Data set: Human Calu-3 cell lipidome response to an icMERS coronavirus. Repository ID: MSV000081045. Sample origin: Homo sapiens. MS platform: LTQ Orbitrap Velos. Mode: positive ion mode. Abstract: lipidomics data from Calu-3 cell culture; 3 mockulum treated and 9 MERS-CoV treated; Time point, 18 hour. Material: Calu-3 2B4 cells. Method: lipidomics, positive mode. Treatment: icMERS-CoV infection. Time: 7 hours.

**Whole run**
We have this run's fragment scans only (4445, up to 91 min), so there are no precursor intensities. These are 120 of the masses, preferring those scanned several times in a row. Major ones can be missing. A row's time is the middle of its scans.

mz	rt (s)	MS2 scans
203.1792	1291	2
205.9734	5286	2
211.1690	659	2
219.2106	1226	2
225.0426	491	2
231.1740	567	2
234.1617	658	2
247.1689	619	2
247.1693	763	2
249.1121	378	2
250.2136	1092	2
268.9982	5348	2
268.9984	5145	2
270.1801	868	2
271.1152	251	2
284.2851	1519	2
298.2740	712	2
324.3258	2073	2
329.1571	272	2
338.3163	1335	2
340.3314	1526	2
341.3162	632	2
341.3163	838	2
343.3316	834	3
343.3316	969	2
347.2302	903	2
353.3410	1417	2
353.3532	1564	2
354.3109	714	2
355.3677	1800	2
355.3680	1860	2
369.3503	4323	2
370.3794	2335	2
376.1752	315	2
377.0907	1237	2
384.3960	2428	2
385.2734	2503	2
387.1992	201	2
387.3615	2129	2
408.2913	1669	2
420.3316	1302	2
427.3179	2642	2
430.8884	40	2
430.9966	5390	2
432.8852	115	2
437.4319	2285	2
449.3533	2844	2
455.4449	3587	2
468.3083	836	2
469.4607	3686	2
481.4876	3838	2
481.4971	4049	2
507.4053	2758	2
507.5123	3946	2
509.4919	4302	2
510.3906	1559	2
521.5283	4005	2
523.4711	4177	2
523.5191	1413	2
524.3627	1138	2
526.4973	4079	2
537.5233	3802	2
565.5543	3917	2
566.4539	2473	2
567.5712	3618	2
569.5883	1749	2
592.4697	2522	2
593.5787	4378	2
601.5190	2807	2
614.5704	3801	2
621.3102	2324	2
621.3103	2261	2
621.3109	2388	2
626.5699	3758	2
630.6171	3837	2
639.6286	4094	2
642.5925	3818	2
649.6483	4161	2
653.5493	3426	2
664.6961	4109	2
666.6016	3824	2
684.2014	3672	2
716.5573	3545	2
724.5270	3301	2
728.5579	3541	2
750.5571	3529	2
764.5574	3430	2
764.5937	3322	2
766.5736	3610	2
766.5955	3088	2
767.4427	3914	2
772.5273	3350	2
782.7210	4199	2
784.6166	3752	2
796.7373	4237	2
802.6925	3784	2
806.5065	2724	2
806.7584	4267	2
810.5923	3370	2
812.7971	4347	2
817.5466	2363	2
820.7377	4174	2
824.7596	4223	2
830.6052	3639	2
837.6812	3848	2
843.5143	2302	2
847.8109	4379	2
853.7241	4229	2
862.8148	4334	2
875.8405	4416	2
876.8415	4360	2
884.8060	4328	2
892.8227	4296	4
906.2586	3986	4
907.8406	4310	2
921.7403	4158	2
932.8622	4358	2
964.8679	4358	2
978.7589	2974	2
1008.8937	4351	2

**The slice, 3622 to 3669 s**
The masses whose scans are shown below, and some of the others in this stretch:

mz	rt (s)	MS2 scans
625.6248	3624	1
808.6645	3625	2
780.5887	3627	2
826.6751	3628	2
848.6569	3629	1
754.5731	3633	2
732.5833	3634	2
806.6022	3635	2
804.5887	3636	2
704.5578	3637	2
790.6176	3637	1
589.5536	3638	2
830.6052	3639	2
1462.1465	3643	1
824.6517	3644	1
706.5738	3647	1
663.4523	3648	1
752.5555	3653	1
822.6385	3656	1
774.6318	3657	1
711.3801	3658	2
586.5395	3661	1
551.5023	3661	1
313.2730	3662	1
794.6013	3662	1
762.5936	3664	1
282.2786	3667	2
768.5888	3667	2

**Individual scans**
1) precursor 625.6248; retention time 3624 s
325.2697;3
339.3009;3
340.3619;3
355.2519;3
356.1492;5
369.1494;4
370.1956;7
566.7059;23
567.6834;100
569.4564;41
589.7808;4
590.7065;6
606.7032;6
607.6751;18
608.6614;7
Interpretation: Likely inorganic or metal-containing ion. A better scan would help confirm this. Estimated probability 0.78.

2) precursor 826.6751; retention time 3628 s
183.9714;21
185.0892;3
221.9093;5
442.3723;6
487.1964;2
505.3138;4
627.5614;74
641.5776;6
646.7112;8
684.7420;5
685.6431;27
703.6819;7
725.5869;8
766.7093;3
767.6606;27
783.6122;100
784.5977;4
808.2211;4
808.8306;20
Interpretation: Best ion formula, uncertain: C48H92NO9+. A better scan would help confirm this.

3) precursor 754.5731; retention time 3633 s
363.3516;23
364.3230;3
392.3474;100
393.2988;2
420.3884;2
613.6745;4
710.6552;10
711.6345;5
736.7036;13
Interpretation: Composition C43H81NO7P+; not identified further. A better scan would help confirm this.

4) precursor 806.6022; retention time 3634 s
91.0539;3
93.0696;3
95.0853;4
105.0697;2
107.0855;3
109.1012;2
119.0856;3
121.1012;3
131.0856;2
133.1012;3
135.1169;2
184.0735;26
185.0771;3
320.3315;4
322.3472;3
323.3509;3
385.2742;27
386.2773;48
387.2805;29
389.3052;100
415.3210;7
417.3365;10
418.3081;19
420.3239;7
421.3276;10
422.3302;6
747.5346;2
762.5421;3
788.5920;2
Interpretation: Best ion formula, uncertain: C47H85NO7P+. Estimated probability 0.80.
Annotated peaks: 420.3239 C22H47NO4P+; 418.3081 C22H45NO4P+; 417.3365 C27H45O3+; 415.3210 C27H43O3+; 389.3052 C25H41O3+; 385.2742 C25H37O3+; 184.0735 C5H15NO4P+

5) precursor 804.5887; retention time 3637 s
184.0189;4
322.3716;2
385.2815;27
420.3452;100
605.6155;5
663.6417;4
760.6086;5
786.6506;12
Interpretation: Composition C47H83NO7P+; not identified further. A better scan would help confirm this.

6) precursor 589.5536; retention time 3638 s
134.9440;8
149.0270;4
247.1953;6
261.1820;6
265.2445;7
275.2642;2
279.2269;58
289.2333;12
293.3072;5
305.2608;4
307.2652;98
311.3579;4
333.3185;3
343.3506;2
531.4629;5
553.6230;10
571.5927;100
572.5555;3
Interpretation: Composition C39H73O3+; not identified further. A better scan would help confirm this.

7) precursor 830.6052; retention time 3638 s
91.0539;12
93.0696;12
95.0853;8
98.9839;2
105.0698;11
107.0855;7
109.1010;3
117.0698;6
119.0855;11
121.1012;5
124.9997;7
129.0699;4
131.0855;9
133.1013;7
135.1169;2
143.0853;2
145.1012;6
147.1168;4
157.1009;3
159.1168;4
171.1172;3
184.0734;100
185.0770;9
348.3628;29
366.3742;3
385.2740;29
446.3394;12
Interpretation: Composition C49H85NO7P+; not identified further. Estimated probability 0.99.
Annotated peaks: 446.3394 C24H49NO4P+; 385.2740 C25H37O3+; 348.3628 C24H46N+; 184.0734 C5H15NO4P+; 159.1168 C12H15+; 145.1012 C11H13+; 133.1013 C10H13+; 131.0855 C10H11+; 124.9997 C2H6O4P+; 121.1012 C9H13+; 119.0855 C9H11+; 117.0698 C9H9+; 107.0855 C8H11+; 105.0698 C8H9+; 95.0853 C7H11+; 93.0696 C7H9+; 91.0539 C7H7+

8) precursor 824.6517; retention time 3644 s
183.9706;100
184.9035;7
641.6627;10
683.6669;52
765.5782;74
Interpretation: Best ion formula, uncertain: C48H91NO7P+. Estimated probability 0.84. Class: Glycerophospholipids. A better scan would help confirm this.
Annotated peaks: 765.5782 C45H82O7P+; 683.6669 C47H87O2+

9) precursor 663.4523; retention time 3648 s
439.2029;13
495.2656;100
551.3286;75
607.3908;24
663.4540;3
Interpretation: [M+H]+ of C42H63O4P; probably Tris(2,4-di-tert-butylphenyl)phosphate, CC(C)(C)c1ccc(OP(=O)(Oc2ccc(C(C)(C)C)cc2C(C)(C)C)Oc2ccc(C(C)(C)C)cc2C(C)(C)C)c(C(C)(C)C)c1 or a near isomer. Estimated probability 0.75.
Annotated peaks: 663.4540 C42H64O4P+ (precursor); 607.3908 C38H56O4P+; 551.3286 C34H48O4P+; 495.2656 C30H40O4P+; 439.2029 C26H32O4P+
Chance of each structure for C42H63O4P [M+H]+: 0.40 Tris(2,4-di-tert-butylphenyl)phosphate, CC(C)(C)c1ccc(OP(=O)(Oc2ccc(C(C)(C)C)cc2C(C)(C)C)Oc2ccc(C(C)(C)C)cc2C(C)(C)C)c(C(C)(C)C)c1; 0.04 tris(3,5-ditert-butylphenyl) phosphate, CC(C)(C)c1cc(OP(=O)(Oc2cc(C(C)(C)C)cc(C(C)(C)C)c2)Oc2cc(C(C)(C)C)cc(C(C)(C)C)c2)cc(C(C)(C)C)c1; 0.56 none of these

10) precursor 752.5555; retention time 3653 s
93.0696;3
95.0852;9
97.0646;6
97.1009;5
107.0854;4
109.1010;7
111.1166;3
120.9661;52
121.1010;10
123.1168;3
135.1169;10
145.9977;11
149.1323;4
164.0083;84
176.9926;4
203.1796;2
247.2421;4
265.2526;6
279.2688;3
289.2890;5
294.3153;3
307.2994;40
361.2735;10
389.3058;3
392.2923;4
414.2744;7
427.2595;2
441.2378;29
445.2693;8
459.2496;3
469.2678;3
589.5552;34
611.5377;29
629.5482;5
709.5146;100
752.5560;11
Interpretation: Probably PE O-36:2, C41H80NO7P, as [M+Na]+. Another ion of the same compound would help confirm this. Estimated probability 0.82.
Annotated peaks: 752.5560 C41H80NNaO7P+ (precursor); 709.5146 C39H75NaO7P+; 629.5482 C39H74NaO4+; 611.5377 C39H72NaO3+; 441.2378 C21H39NaO6P+; 414.2744 C20H42NNaO4P+; 361.2735 C23H37O3+; 307.2994 C21H39O+; 289.2890 C21H37+; 265.2526 C18H33O+; 176.9926 C3H7NaO5P+; 164.0083 C2H8NNaO4P+; 145.9977 C2H6NNaO3P+; 135.1169 C10H15+; 121.1010 C9H13+; 109.1010 C8H13+; 107.0854 C8H11+; 97.1009 C7H13+; 97.0646 C6H9O+; 95.0852 C7H11+

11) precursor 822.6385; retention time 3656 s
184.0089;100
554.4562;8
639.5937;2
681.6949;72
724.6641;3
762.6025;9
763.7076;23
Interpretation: Best ion formula, uncertain: C48H89NO7P+. A better scan would help confirm this.

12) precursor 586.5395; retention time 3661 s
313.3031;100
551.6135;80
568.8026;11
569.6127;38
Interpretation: Best ion formula, uncertain: C35H72NO5+. Some main peaks are unassigned, so the spectrum may be mixed.

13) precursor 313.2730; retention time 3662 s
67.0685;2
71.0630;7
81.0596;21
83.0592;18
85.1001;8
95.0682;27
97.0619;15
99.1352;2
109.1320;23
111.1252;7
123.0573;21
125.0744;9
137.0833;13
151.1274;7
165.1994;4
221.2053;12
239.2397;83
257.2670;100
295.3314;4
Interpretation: Best ion formula, uncertain: C19H37O3+. A better scan would help confirm this.

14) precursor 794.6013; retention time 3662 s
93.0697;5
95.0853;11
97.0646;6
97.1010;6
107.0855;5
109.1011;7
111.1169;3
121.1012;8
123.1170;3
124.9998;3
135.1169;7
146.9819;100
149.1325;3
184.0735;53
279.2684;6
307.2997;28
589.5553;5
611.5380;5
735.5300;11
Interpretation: Tentatively the lipid PC O-36:2 (C44H86NO7P, [M+Na]+). Estimated probability 0.65.
Annotated peaks: 735.5300 C41H77NaO7P+; 307.2997 C21H39O+; 279.2684 C19H35O+; 146.9819 C2H5NaO4P+; 135.1169 C10H15+; 121.1012 C9H13+; 109.1011 C8H13+; 107.0855 C8H11+; 97.1010 C7H13+; 97.0646 C6H9O+; 95.0853 C7H11+; 93.0697 C7H9+

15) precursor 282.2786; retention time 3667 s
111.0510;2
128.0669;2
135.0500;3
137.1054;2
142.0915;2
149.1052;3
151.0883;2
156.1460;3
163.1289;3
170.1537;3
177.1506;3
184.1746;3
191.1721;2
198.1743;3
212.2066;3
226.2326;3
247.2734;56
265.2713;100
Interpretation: Best ion formula, uncertain: C18H36NO+. Some main peaks are unassigned, so the spectrum may be mixed.

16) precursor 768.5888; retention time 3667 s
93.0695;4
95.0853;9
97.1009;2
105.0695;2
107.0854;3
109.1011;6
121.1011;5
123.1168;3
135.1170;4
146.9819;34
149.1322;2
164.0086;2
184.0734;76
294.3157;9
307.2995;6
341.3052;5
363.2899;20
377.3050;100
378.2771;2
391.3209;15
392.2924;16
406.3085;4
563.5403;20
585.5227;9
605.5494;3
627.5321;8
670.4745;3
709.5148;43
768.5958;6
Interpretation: Best ion formula, uncertain: C44H83NO7P+. A better scan would help confirm this. Estimated probability 0.69.
Annotated peaks: 768.5958 C44H83NO7P+ (precursor); 709.5148 C41H74O7P+; 627.5321 C41H71O4+; 585.5227 C39H69O3+; 563.5403 C37H71O3+; 392.2924 C20H43NO4P+; 391.3209 C25H43O3+; 377.3050 C24H41O3+; 363.2899 C23H39O3+; 341.3052 C21H41O3+; 307.2995 C21H39O+; 294.3157 C20H40N+; 184.0734 C5H15NO4P+; 135.1170 C10H15+; 121.1011 C9H13+; 109.1011 C8H13+; 95.0853 C7H11+; 93.0695 C7H9+

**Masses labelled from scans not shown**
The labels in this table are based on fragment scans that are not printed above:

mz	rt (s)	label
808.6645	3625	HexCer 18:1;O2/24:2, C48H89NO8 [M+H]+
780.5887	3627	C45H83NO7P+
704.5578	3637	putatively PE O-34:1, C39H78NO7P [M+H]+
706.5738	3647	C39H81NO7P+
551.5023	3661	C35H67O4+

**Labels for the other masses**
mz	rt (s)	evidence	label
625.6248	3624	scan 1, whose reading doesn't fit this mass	unknown
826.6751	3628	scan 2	tentatively C48H92NO9+
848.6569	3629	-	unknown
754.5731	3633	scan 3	probably C43H81NO7P+
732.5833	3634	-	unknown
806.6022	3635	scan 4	tentatively C47H85NO7P+
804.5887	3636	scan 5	probably C47H83NO7P+
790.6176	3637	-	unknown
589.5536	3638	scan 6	probably C39H73O3+
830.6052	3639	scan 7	C49H85NO7P+
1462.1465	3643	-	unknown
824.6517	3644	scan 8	tentatively C48H91NO7P+
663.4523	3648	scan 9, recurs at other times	likely Tris(2,4-di-tert-butylphenyl)phosphate or an isomer, C42H63O4P [M+H]+, usually a lab contaminant (perhaps background, or a peak's tail)
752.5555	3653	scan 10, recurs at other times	likely PE O-36:2, C41H80NO7P [M+Na]+ (perhaps background, or a peak's tail)
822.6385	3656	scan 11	tentatively C48H89NO7P+
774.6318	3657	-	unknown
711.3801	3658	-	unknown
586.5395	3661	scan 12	tentatively C35H72NO5+ (the spectrum may be mixed)
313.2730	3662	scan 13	tentatively C19H37O3+
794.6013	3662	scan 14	tentatively PC O-36:2, C44H86NO7P [M+Na]+
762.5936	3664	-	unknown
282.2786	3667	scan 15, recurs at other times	tentatively C18H36NO+ (the spectrum may be mixed) (perhaps background, or a peak's tail)
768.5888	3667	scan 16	tentatively C44H83NO7P+